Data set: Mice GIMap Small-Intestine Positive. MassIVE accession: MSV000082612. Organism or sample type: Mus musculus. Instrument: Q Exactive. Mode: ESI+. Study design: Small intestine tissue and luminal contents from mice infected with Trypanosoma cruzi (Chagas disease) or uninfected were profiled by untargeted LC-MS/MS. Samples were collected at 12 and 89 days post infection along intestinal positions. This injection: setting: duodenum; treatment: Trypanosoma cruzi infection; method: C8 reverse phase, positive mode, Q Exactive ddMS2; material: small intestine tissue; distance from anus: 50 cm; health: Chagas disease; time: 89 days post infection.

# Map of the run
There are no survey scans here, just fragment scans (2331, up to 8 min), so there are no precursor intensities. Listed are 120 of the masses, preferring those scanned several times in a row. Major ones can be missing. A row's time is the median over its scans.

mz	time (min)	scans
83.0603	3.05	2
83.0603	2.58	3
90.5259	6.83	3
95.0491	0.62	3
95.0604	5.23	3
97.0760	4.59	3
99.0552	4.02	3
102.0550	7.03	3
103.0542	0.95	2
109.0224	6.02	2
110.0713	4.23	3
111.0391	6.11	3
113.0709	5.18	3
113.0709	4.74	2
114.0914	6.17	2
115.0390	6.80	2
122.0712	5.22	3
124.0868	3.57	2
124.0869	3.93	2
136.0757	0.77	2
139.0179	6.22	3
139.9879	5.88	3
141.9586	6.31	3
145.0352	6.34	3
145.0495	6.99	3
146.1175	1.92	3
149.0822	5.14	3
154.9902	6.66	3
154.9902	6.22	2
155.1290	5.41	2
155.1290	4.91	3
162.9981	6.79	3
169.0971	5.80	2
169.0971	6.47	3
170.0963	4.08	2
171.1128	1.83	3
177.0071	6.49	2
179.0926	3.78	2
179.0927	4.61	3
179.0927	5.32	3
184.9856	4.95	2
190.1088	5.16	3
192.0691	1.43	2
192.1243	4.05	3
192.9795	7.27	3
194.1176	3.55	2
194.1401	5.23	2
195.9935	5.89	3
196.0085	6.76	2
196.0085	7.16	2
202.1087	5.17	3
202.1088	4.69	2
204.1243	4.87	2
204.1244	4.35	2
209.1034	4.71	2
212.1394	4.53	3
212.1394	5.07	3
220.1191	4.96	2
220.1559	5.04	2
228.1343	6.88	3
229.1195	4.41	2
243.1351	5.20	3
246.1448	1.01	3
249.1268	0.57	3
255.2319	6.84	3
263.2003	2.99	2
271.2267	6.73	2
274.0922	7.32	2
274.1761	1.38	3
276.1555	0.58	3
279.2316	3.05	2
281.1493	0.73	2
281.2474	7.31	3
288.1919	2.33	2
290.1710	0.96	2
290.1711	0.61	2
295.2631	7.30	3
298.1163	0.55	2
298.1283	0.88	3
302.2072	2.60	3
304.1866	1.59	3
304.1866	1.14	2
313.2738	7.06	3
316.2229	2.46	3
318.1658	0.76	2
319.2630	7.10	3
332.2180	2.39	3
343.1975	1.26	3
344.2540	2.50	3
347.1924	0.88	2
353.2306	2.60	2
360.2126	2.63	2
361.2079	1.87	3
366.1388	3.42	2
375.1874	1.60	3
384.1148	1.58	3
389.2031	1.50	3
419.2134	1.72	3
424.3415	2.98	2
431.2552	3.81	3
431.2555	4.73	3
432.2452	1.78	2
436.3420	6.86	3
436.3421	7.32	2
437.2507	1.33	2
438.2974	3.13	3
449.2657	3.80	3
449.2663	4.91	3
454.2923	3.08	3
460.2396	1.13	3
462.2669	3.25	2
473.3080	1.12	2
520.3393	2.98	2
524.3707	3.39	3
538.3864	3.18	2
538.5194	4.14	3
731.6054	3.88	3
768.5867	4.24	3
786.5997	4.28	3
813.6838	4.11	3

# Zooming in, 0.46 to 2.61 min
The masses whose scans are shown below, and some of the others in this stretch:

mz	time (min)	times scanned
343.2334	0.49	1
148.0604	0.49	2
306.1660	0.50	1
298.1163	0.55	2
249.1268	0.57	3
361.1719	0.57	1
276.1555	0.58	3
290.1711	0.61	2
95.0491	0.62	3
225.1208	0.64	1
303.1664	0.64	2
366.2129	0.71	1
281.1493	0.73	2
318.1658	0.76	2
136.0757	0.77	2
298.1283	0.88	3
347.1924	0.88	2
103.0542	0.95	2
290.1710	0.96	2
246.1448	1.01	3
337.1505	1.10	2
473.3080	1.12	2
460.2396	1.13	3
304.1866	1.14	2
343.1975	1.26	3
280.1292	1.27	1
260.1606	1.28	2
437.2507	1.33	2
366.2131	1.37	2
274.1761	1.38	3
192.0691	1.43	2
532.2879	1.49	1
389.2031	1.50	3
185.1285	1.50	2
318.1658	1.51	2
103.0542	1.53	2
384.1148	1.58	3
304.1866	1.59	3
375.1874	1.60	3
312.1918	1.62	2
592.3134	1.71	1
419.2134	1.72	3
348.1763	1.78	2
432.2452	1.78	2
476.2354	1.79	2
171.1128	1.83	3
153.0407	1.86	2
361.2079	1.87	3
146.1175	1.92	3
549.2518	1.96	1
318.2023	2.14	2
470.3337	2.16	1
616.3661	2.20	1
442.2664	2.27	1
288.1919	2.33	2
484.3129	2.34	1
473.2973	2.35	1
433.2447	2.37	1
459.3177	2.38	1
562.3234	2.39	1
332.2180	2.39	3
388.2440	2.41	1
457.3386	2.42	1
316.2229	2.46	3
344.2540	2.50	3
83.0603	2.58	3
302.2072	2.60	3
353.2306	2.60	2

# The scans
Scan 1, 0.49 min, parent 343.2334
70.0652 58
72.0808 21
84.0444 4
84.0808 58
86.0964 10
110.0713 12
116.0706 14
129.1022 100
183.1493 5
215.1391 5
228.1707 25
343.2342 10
C16H31N4O4+; most likely C16H30N4O4 as [M+H]+. No structure assigned. (p = 0.95). Likely class: Carboxylic acids and derivatives.
Peaks: 343.2342: precursor; 228.1707: C11H22N3O2+; 215.1391: C10H19N2O3+; 183.1493: C10H19N2O+; 129.1022: C6H13N2O+; 116.0706: C5H10NO2+; 110.0713: C5H8N3+; 86.0964: C5H12N+; 84.0808: C5H10N+; 84.0444: C4H6NO+; 72.0808: C4H10N+; 70.0652: C4H8N+
Structure candidates for C16H30N4O4 [M+H]+, most likely first: Lys-Val-Pro, CC(C)C(NC(=O)C(N)CCCCN)C(=O)N1CCCC1C(=O)O (0.38); Val-Lys-Pro, CC(C)C(N)C(=O)NC(CCCCN)C(=O)N1CCCC1C(=O)O (0.03); something else (0.59)

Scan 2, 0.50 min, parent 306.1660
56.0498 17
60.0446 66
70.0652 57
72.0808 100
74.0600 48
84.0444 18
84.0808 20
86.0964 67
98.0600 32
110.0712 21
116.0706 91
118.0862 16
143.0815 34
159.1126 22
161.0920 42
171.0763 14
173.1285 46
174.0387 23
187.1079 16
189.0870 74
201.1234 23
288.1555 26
C12H24N3O6+; most likely C12H23N3O6 as [M+H]+. No structure assigned. (p = 0.94).
Peaks: 288.1555: C12H22N3O5+ loss of H2O; 201.1234: C9H17N2O3+; 189.0870: C7H13N2O4+; 187.1079: C8H15N2O3+; 173.1285: C8H17N2O2+; 171.0763: C7H11N2O3+; 161.0920: C6H13N2O3+; 159.1126: C7H15N2O2+; 143.0815: C6H11N2O2+; 118.0862: C5H12NO2+; 116.0706: C5H10NO2+; 110.0712: C5H8N3+; 98.0600: C5H8NO+; 86.0964: C5H12N+; 84.0808: C5H10N+; 84.0444: C4H6NO+; 74.0600: C3H8NO+; 72.0808: C4H10N+; 70.0652: C4H8N+; 60.0446: C2H6NO+; 56.0498: C3H6N+

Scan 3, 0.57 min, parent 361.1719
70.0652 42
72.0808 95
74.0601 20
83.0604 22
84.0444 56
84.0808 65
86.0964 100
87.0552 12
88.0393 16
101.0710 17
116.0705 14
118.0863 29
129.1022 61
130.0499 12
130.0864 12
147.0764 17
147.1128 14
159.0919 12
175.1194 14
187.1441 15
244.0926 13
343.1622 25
C14H25N4O7+; most likely C14H24N4O7 as [M+H]+. No structure assigned. (p = 0.97).
Peaks: 343.1622: C14H23N4O6+ loss of H2O; 244.0926: C9H14N3O5+; 187.1441: C9H19N2O2+; 175.1194: C6H15N4O2+; 159.0919: C10H11N2+; 147.1128: C6H15N2O2+; 147.0764: C5H11N2O3+; 130.0864: C6H12NO2+; 130.0499: C5H8NO3+; 129.1022: C6H13N2O+; 118.0863: C5H12NO2+; 116.0705: C5H10NO2+; 101.0710: C4H9N2O+; 88.0393: C3H6NO2+; 87.0552: C3H7N2O+; 86.0964: C5H12N+; 84.0808: C5H10N+; 84.0444: C4H6NO+; 83.0604: C4H7N2+; 74.0601: C3H8NO+; 72.0808: C4H10N+; 70.0652: C4H8N+

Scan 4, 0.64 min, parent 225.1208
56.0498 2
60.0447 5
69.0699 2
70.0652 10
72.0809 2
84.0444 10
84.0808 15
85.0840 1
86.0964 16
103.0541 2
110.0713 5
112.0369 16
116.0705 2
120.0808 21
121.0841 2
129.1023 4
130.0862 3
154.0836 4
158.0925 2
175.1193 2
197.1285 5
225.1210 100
C9H18N2NaO3+; most likely C9H18N2O3 as [M+Na]+. No structure assigned. (p = 0.91).
Peaks: 225.1210: precursor; 154.0836: C6H13NNaO2+ loss of C3H5NO; 130.0862: C6H12NO2+ loss of C3H6NNaO; 129.1023: C6H13N2O+ loss of C3H5NaO2; 120.0808: C8H10N+; 116.0705: C5H10NO2+; 112.0369: C3H7NNaO2+; 103.0541: C8H7+; 86.0964: C5H12N+; 84.0808: C5H10N+; 84.0444: C4H6NO+; 72.0809: C4H10N+; 70.0652: C4H8N+; 69.0699: C5H9+; 60.0447: C2H6NO+; 56.0498: C3H6N+

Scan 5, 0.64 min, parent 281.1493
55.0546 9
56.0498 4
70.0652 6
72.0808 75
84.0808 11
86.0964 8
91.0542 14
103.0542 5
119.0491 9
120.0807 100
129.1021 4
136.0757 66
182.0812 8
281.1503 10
C14H21N2O4+; most likely C14H20N2O4 as [M+H]+. No structure assigned. (p = 0.98). Likely class: Carboxylic acids and derivatives.
Peaks: 281.1503: precursor; 182.0812: C9H12NO3+ loss of C5H9NO; 136.0757: C8H10NO+; 129.1021: C6H13N2O+; 120.0807: C8H10N+; 119.0491: C8H7O+; 103.0542: C8H7+; 91.0542: C7H7+; 86.0964: C5H12N+; 84.0808: C5H10N+; 72.0808: C4H10N+; 70.0652: C4H8N+; 56.0498: C3H6N+; 55.0546: C4H7+
Structure candidates for C14H20N2O4 [M+H]+, most likely first: Val-Tyr, CC(C)C(N)C(=O)NC(Cc1ccc(O)cc1)C(=O)O (0.17); Tyrosyl-Valine, CC(C)C(NC(=O)C(N)Cc1ccc(O)cc1)C(=O)O (0.04); something else (0.79)

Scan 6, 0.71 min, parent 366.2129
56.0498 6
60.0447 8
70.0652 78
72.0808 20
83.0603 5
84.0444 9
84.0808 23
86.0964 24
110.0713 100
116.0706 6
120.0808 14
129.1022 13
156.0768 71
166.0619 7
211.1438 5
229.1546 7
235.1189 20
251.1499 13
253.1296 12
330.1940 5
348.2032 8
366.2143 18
C17H28N5O4+; most likely C17H27N5O4 as [M+H]+. No structure assigned. (p = 0.96).
Peaks: 366.2143: precursor; 348.2032: C17H26N5O3+ loss of H2O; 253.1296: C11H17N4O3+; 251.1499: C12H19N4O2+; 235.1189: C11H15N4O2+; 229.1546: C11H21N2O3+; 211.1438: C11H19N2O2+; 166.0619: C7H8N3O2+; 156.0768: C6H10N3O2+; 129.1022: C6H13N2O+; 120.0808: C8H10N+; 116.0706: C5H10NO2+; 110.0713: C5H8N3+; 86.0964: C5H12N+; 84.0808: C5H10N+; 84.0444: C4H6NO+; 83.0603: C4H7N2+; 72.0808: C4H10N+; 70.0652: C4H8N+; 60.0447: C2H6NO+; 56.0498: C3H6N+
Structure candidates for C17H27N5O4 [M+H]+, most likely first: CC(C)CC(N)C(=O)N1CCCC1C(=O)NC(Cc1cnc[nH]1)C(=O)O (0.49); CCC(C)C(N)C(=O)N1CCCC1C(=O)NC(Cc1cnc[nH]1)C(=O)O (0.06); something else (0.45)

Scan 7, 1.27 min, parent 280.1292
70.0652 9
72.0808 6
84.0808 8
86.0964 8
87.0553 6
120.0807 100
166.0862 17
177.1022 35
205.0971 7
C13H18N3O4+; most likely C13H17N3O4 as [M+H]+. No structure assigned. (p = 0.98). Likely class: Carboxylic acids and derivatives.
Peaks: 205.0971: C11H13N2O2+ loss of C2H5NO2; 177.1022: C10H13N2O+; 166.0862: C9H12NO2+; 120.0807: C8H10N+; 87.0553: C3H7N2O+; 86.0964: C5H12N+; 84.0808: C5H10N+; 72.0808: C4H10N+; 70.0652: C4H8N+
Structure candidates for C13H17N3O4 [M+H]+, most likely first: Gly-Phe-Gly, NCC(=O)NC(Cc1ccccc1)C(=O)NCC(=O)O (0.16); Gly-Gly-Phe, NCC(=O)NCC(=O)NC(Cc1ccccc1)C(=O)O (0.07); Phe-Gly-Gly, NC(Cc1ccccc1)C(=O)NCC(=O)NCC(=O)O (0.06); something else (0.71)

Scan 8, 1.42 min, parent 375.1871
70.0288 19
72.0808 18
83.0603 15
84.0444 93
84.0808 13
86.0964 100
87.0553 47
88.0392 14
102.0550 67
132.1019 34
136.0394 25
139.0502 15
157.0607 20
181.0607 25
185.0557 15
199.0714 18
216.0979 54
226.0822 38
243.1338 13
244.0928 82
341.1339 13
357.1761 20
C15H27N4O7+; most likely C15H26N4O7 as [M+H]+. No structure assigned. (p = 0.97).
Peaks: 357.1761: C15H25N4O6+ loss of H2O; 244.0928: C9H14N3O5+; 243.1338: C11H19N2O4+; 226.0822: C9H12N3O4+; 216.0979: C8H14N3O4+; 199.0714: C8H11N2O4+; 185.0557: C7H9N2O4+; 181.0607: C8H9N2O3+; 157.0607: C6H9N2O3+; 139.0502: C6H7N2O2+; 136.0394: C7H6NO2+; 132.1019: C6H14NO2+; 102.0550: C4H8NO2+; 88.0392: C3H6NO2+; 87.0553: C3H7N2O+; 86.0964: C5H12N+; 84.0808: C5H10N+; 84.0444: C4H6NO+; 83.0603: C4H7N2+; 72.0808: C4H10N+; 70.0288: C3H4NO+
Structure candidates for C15H26N4O7 [M+H]+, most likely first: Asn-Glu-Ile, CCC(C)C(NC(=O)C(CCC(=O)O)NC(=O)C(N)CC(N)=O)C(=O)O (0.09); Asn-Glu-Leu, CC(C)CC(NC(=O)C(CCC(=O)O)NC(=O)C(N)CC(N)=O)C(=O)O (0.06); something else (0.85)

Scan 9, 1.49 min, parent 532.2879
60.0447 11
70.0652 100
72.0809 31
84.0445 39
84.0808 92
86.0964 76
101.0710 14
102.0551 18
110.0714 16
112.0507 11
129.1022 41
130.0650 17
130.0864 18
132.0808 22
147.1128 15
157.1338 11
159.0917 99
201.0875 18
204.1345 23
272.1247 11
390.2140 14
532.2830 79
Low-mass fragments fit 159.0917 C10H11N2+, 157.1338 C8H17N2O+, 147.1128 C6H15N2O2+, 132.0808 C9H10N+, 130.0864 C6H12NO2+, 130.0650 C9H8N+, 129.1022 C6H13N2O+, 112.0507 C4H6N3O+, 110.0714 C5H8N3+, 102.0551 C4H8NO2+, 101.0710 C4H9N2O+, 86.0964 C5H12N+, 84.0808 C5H10N+, 84.0445 C4H6NO+, 72.0809 C4H10N+, 70.0652 C4H8N+, 60.0447 C2H6NO+. Often a marker: 159.0917 (tryptophan immonium), 130.0650 (indole methylene), 110.0714 (histidine immonium); isomers are possible.

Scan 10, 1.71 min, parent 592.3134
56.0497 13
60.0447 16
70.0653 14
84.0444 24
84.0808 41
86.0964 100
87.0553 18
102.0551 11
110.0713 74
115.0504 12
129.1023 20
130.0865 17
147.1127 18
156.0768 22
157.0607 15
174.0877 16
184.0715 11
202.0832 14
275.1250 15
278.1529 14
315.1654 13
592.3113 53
[M+H]+ of C24H45N7O8S; a weak lead is CCC(C)C(NC(=O)C(CO)NC(=O)C(N)CC(N)=O)C(=O)NC(CCSC)C(=O)NC(CCCCN)C(=O)O or something close to it. (p = 0.51). Likely class: Polypeptides.
Peaks: 592.3113: precursor; 275.1250: C12H15N6O2+; 184.0715: C7H10N3O3+; 174.0877: C6H12N3O3+; 157.0607: C6H9N2O3+; 156.0768: C6H10N3O2+; 147.1127: C6H15N2O2+; 130.0865: C6H12NO2+; 129.1023: C6H13N2O+; 115.0504: C4H7N2O2+; 110.0713: C5H8N3+; 102.0551: C4H8NO2+; 87.0553: C3H7N2O+; 86.0964: C5H12N+; 84.0808: C5H10N+; 84.0444: C4H6NO+; 70.0653: C4H8N+; 60.0447: C2H6NO+; 56.0497: C3H6N+
Structure candidates for C24H45N7O8S [M+H]+, most likely first: CCC(C)C(NC(=O)C(CO)NC(=O)C(N)CC(N)=O)C(=O)NC(CCSC)C(=O)NC(CCCCN)C(=O)O (0.26); something else (0.74)

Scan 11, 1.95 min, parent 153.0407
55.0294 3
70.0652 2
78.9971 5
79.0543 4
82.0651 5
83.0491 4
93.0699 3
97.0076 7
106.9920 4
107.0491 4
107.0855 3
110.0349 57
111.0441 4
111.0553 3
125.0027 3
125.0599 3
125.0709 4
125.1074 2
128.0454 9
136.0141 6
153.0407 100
C5H5N4O2+; most likely C5H4N4O2 as [M+H]+. No structure assigned. (p = 0.92).
Peaks: 153.0407: precursor; 110.0349: C4H4N3O+ loss of HNCO; 55.0294: C2H3N2+ loss of C3H2N2O2
Structure candidates for C5H4N4O2 [M+H]+, most likely first: Oxypurinol, O=c1nc2[nH][nH]cc-2c(=O)[nH]1 (0.14); 3-hydroxy-7H-purin-6-one, O=c1ncn(O)c2nc[nH]c12 (0.04); something else (0.82)

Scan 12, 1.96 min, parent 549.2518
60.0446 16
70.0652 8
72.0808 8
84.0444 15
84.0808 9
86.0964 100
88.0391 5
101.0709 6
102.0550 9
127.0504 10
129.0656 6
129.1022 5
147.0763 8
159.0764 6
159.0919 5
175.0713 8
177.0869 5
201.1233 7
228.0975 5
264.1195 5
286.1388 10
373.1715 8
C21H37N6O11+; most likely C21H36N6O11 as [M+H]+. No structure assigned. (p = 0.98). Likely class: Polypeptides.
Peaks: 286.1388: C12H20N3O5+; 264.1195: C9H18N3O6+; 228.0975: C9H14N3O4+; 201.1233: C9H17N2O3+; 177.0869: C6H13N2O4+; 175.0713: C6H11N2O4+; 159.0919: C10H11N2+; 159.0764: C6H11N2O3+; 147.0763: C5H11N2O3+; 129.1022: C6H13N2O+; 129.0656: C5H9N2O2+; 127.0504: C5H7N2O2+; 102.0550: C4H8NO2+; 101.0709: C4H9N2O+; 88.0391: C3H6NO2+; 86.0964: C5H12N+; 84.0808: C5H10N+; 84.0444: C4H6NO+; 72.0808: C4H10N+; 70.0652: C4H8N+; 60.0446: C2H6NO+

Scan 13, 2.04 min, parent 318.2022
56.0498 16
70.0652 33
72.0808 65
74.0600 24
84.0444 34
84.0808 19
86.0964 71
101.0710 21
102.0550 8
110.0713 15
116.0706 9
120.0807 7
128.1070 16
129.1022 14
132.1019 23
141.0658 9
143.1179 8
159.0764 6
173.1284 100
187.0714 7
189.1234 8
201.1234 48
C14H28N3O5+; most likely C14H27N3O5 as [M+H]+. No structure assigned. (p = 0.98).
Peaks: 201.1234: C9H17N2O3+; 189.1234: C8H17N2O3+; 187.0714: C7H11N2O4+; 173.1284: C8H17N2O2+; 159.0764: C6H11N2O3+; 143.1179: C7H15N2O+; 141.0658: C6H9N2O2+; 132.1019: C6H14NO2+; 129.1022: C6H13N2O+; 128.1070: C7H14NO+; 120.0807: C8H10N+; 116.0706: C5H10NO2+; 110.0713: C5H8N3+; 102.0550: C4H8NO2+; 101.0710: C4H9N2O+; 86.0964: C5H12N+; 84.0808: C5H10N+; 84.0444: C4H6NO+; 74.0600: C3H8NO+; 72.0808: C4H10N+; 70.0652: C4H8N+; 56.0498: C3H6N+
Structure candidates for C14H27N3O5 [M+H]+, most likely first: Val-Thr-Val, CC(C)C(N)C(=O)NC(C(=O)NC(C(=O)O)C(C)C)C(C)O (0.26); something else (0.74)

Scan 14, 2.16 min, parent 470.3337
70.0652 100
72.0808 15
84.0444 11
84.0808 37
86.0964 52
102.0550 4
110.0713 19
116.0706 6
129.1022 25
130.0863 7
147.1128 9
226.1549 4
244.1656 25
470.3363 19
Composition C23H44N5O5+; not identified further. (p = 1.00). Likely class: Polypeptides.
Peaks: 470.3363: precursor; 244.1656: C11H22N3O3+; 226.1549: C11H20N3O2+; 147.1128: C6H15N2O2+; 130.0863: C6H12NO2+; 129.1022: C6H13N2O+; 116.0706: C5H10NO2+; 110.0713: C5H8N3+; 102.0550: C4H8NO2+; 86.0964: C5H12N+; 84.0808: C5H10N+; 84.0444: C4H6NO+; 72.0808: C4H10N+; 70.0652: C4H8N+

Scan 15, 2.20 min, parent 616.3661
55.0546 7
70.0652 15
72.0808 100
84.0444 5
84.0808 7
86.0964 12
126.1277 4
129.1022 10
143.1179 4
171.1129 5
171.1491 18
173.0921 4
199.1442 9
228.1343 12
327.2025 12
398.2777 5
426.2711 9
C27H50N7O9+; most likely C27H49N7O9 as [M+H]+. No structure assigned. (p = 0.97).
Peaks: 228.1343: C10H18N3O3+; 199.1442: C10H19N2O2+; 173.0921: C7H13N2O3+; 171.1491: C9H19N2O+; 171.1129: C8H15N2O2+; 143.1179: C7H15N2O+; 129.1022: C6H13N2O+; 126.1277: C8H16N+; 86.0964: C5H12N+; 84.0808: C5H10N+; 84.0444: C4H6NO+; 72.0808: C4H10N+; 70.0652: C4H8N+; 55.0546: C4H7+
Structure candidates for C27H49N7O9 [M+H]+, most likely first: CC(NC(=O)C(NC(=O)CNC(=O)C(C)NC(=O)C(NC(=O)C(N)C(C)C)C(C)C)C(C)C)C(=O)NC(C(=O)O)C(C)O (in silico) (0.11); something else (0.89)

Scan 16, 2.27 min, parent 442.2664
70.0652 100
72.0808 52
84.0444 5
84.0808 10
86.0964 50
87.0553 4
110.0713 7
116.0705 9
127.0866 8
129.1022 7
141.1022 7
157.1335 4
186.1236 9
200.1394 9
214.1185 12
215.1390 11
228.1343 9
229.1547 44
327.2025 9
C20H36N5O6+; most likely C20H35N5O6 as [M+H]+. No structure assigned. (p = 0.95).
Peaks: 327.2025: C15H27N4O4+; 229.1547: C11H21N2O3+; 228.1343: C10H18N3O3+; 215.1390: C10H19N2O3+; 214.1185: C9H16N3O3+; 200.1394: C9H18N3O2+; 186.1236: C8H16N3O2+; 157.1335: C8H17N2O+; 141.1022: C7H13N2O+; 129.1022: C6H13N2O+; 127.0866: C6H11N2O+; 116.0705: C5H10NO2+; 110.0713: C5H8N3+; 87.0553: C3H7N2O+; 86.0964: C5H12N+; 84.0808: C5H10N+; 84.0444: C4H6NO+; 72.0808: C4H10N+; 70.0652: C4H8N+

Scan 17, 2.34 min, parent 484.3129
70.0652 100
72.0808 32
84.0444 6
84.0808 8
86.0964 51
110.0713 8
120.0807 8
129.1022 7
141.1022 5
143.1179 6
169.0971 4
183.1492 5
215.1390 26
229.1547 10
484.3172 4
Composition C23H42N5O6+; not identified further. (p = 0.92). Likely class: Polypeptides.
Peaks: 484.3172: precursor; 229.1547: C11H21N2O3+; 215.1390: C10H19N2O3+; 183.1492: C10H19N2O+; 169.0971: C8H13N2O2+; 143.1179: C7H15N2O+; 141.1022: C7H13N2O+; 129.1022: C6H13N2O+; 120.0807: C8H10N+; 110.0713: C5H8N3+; 86.0964: C5H12N+; 84.0808: C5H10N+; 84.0444: C4H6NO+; 72.0808: C4H10N+; 70.0652: C4H8N+

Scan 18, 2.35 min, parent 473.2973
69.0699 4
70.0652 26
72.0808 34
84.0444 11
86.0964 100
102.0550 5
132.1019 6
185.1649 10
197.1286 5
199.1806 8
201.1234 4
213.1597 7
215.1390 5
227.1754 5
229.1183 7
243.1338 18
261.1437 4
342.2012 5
C22H41N4O7+; most likely C22H40N4O7 as [M+H]+. No structure assigned. (p = 0.99).
Peaks: 342.2012: C16H28N3O5+; 261.1437: C11H21N2O5+; 243.1338: C11H19N2O4+; 229.1183: C10H17N2O4+; 227.1754: C12H23N2O2+; 215.1390: C10H19N2O3+; 213.1597: C11H21N2O2+; 201.1234: C9H17N2O3+; 199.1806: C11H23N2O+; 197.1286: C10H17N2O2+; 185.1649: C10H21N2O+; 132.1019: C6H14NO2+; 102.0550: C4H8NO2+; 86.0964: C5H12N+; 84.0444: C4H6NO+; 72.0808: C4H10N+; 70.0652: C4H8N+; 69.0699: C5H9+

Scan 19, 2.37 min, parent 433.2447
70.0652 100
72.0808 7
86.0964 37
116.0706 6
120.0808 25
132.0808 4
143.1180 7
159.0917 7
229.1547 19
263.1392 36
C22H33N4O5+; most likely C22H32N4O5 as [M+H]+. No structure assigned. (p = 0.99). Likely class: Polypeptides.
Peaks: 263.1392: C14H19N2O3+; 229.1547: C11H21N2O3+; 159.0917: C10H11N2+; 143.1180: C7H15N2O+; 132.0808: C9H10N+; 120.0808: C8H10N+; 116.0706: C5H10NO2+; 86.0964: C5H12N+; 72.0808: C4H10N+; 70.0652: C4H8N+
Structure candidates for C22H32N4O5 [M+H]+, most likely first: CCC(C)C(NC(=O)CN)C(=O)N1CCCC1C(=O)NC(Cc1ccccc1)C(=O)O (in silico) (0.08); CCC(C)C(N)C(=O)NCC(=O)N1CCCC1C(=O)NC(Cc1ccccc1)C(=O)O (in silico) (0.03); something else (0.89)

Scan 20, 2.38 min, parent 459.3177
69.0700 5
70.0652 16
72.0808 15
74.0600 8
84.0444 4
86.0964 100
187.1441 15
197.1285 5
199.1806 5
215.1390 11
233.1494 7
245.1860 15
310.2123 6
C22H43N4O6+; most likely C22H42N4O6 as [M+H]+. No structure assigned. (p = 0.95). Likely class: Polypeptides.
Peaks: 310.2123: C16H28N3O3+; 245.1860: C12H25N2O3+; 233.1494: C10H21N2O4+; 215.1390: C10H19N2O3+; 199.1806: C11H23N2O+; 197.1285: C10H17N2O2+; 187.1441: C9H19N2O2+; 86.0964: C5H12N+; 84.0444: C4H6NO+; 74.0600: C3H8NO+; 72.0808: C4H10N+; 70.0652: C4H8N+; 69.0700: C5H9+

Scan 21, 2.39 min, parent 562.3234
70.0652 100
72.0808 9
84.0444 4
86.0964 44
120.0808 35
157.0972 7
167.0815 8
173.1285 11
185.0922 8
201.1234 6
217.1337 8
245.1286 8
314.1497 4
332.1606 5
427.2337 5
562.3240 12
C28H44N5O7+; most likely C28H43N5O7 as [M+H]+. No structure assigned. (p = 0.99). Likely class: Polypeptides.
Peaks: 562.3240: precursor; 427.2337: C23H31N4O4+; 332.1606: C17H22N3O4+; 314.1497: C17H20N3O3+; 245.1286: C14H17N2O2+; 217.1337: C13H17N2O+; 201.1234: C9H17N2O3+; 185.0922: C8H13N2O3+; 173.1285: C8H17N2O2+; 167.0815: C8H11N2O2+; 157.0972: C7H13N2O2+; 120.0808: C8H10N+; 86.0964: C5H12N+; 84.0444: C4H6NO+; 72.0808: C4H10N+; 70.0652: C4H8N+
Structure candidates for C28H43N5O7 [M+H]+, most likely first: CCC(C)C(NC(=O)C(CO)NC(=O)C1CCCN1C(=O)C(N)Cc1ccccc1)C(=O)NC(C(=O)O)C(C)C (in silico) (0.19); something else (0.81)

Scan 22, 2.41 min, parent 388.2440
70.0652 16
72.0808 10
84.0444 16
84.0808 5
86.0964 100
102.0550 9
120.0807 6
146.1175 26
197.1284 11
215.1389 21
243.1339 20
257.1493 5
C18H34N3O6+; most likely C18H33N3O6 as [M+H]+. No structure assigned. (p = 1.00). Likely class: Polypeptides.
Peaks: 257.1493: C12H21N2O4+; 243.1339: C11H19N2O4+; 215.1389: C10H19N2O3+; 197.1284: C10H17N2O2+; 146.1175: C7H16NO2+; 120.0807: C8H10N+; 102.0550: C4H8NO2+; 86.0964: C5H12N+; 84.0808: C5H10N+; 84.0444: C4H6NO+; 72.0808: C4H10N+; 70.0652: C4H8N+

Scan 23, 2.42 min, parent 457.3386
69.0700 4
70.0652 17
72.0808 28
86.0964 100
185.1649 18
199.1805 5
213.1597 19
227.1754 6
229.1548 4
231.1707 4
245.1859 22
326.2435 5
C23H45N4O5+; most likely C23H44N4O5 as [M+H]+. No structure assigned. (p = 0.99).
Peaks: 326.2435: C17H32N3O3+; 245.1859: C12H25N2O3+; 231.1707: C11H23N2O3+; 229.1548: C11H21N2O3+; 227.1754: C12H23N2O2+; 213.1597: C11H21N2O2+; 199.1805: C11H23N2O+; 185.1649: C10H21N2O+; 86.0964: C5H12N+; 72.0808: C4H10N+; 70.0652: C4H8N+; 69.0700: C5H9+

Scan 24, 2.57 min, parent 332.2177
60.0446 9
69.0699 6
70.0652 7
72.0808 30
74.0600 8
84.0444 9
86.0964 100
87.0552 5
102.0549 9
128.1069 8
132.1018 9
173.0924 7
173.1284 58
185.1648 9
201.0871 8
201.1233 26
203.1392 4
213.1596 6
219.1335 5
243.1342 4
C15H30N3O5+; most likely C15H29N3O5 as [M+H]+. No structure assigned. (p = 0.94).
Peaks: 243.1342: C11H19N2O4+ loss of C4H11NO; 219.1335: C9H19N2O4+; 213.1596: C11H21N2O2+; 203.1392: C9H19N2O3+; 201.1233: C9H17N2O3+; 201.0871: C8H13N2O4+; 185.1648: C10H21N2O+; 173.1284: C8H17N2O2+; 173.0924: C7H13N2O3+; 132.1018: C6H14NO2+; 128.1069: C7H14NO+; 102.0549: C4H8NO2+; 87.0552: C3H7N2O+; 86.0964: C5H12N+; 84.0444: C4H6NO+; 74.0600: C3H8NO+; 72.0808: C4H10N+; 70.0652: C4H8N+; 69.0699: C5H9+; 60.0446: C2H6NO+
Structure candidates for C15H29N3O5 [M+H]+, most likely first: Leu-Thr-Val, CC(C)CC(N)C(=O)NC(C(=O)NC(C(=O)O)C(C)C)C(C)O (0.07); Val-Thr-Leu, CC(C)CC(NC(=O)C(NC(=O)C(N)C(C)C)C(C)O)C(=O)O (0.07); something else (0.86)

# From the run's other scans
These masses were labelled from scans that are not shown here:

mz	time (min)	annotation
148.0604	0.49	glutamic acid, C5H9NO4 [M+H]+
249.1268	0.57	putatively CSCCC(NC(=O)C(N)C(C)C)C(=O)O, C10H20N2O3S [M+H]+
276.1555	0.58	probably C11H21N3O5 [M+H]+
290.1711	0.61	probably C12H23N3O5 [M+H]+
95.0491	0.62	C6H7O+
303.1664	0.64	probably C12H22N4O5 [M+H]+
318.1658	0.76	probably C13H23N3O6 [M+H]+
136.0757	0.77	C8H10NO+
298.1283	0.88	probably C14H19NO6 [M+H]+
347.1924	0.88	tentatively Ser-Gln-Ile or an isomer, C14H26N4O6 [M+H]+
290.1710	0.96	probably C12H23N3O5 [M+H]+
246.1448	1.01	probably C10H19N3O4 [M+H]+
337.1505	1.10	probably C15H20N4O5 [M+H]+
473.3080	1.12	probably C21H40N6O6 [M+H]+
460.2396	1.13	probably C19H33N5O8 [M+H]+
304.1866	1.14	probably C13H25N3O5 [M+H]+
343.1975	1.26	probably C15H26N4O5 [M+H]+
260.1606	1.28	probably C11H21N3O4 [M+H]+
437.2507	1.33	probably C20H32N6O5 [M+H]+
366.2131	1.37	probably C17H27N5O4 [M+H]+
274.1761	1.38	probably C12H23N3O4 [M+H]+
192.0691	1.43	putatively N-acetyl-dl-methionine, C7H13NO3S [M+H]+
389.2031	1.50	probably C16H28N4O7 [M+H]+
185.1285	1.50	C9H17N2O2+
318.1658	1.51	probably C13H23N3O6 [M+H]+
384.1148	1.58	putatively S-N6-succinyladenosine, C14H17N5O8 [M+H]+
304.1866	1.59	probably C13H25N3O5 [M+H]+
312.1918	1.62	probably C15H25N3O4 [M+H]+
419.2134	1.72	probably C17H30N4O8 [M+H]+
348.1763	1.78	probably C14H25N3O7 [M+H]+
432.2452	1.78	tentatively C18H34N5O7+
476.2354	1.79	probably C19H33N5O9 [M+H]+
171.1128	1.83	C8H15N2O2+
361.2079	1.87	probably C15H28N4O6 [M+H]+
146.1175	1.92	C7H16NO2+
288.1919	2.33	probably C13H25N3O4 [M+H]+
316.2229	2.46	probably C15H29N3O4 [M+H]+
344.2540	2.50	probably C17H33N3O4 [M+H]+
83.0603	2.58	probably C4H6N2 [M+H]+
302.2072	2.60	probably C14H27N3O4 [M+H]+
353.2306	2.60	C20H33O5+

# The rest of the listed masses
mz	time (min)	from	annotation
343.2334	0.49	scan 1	probably C16H30N4O4 [M+H]+
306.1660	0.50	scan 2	probably C12H23N3O6 [M+H]+
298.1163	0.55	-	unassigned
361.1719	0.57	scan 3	probably C14H24N4O7 [M+H]+
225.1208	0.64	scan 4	probably C9H18N2O3 [M+Na]+
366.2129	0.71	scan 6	probably C17H27N5O4 [M+H]+
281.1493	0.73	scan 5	probably C14H20N2O4 [M+H]+
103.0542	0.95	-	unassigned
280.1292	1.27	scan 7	probably C13H17N3O4 [M+H]+
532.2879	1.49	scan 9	unassigned
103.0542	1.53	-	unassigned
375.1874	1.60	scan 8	probably C15H26N4O7 [M+H]+
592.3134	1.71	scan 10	tentatively CCC(C)C(NC(=O)C(CO)NC(=O)C(N)CC(N)=O)C(=O)NC(CCSC)C(=O)NC(CCCCN)C(=O)O or an isomer, C24H45N7O8S [M+H]+
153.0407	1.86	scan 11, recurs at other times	probably C5H4N4O2 [M+H]+ (perhaps background, or a peak's tail)
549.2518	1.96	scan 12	probably C21H36N6O11 [M+H]+
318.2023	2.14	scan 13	probably C14H27N3O5 [M+H]+
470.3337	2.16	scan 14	C23H44N5O5+
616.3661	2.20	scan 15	probably C27H49N7O9 [M+H]+
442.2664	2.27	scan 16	probably C20H35N5O6 [M+H]+
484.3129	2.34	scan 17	C23H42N5O6+
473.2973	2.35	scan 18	probably C22H40N4O7 [M+H]+
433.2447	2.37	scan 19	probably C22H32N4O5 [M+H]+
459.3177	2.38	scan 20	probably C22H42N4O6 [M+H]+
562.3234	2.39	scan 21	probably C28H43N5O7 [M+H]+
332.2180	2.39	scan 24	probably C15H29N3O5 [M+H]+
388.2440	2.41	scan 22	probably C18H33N3O6 [M+H]+
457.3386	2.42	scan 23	probably C23H44N4O5 [M+H]+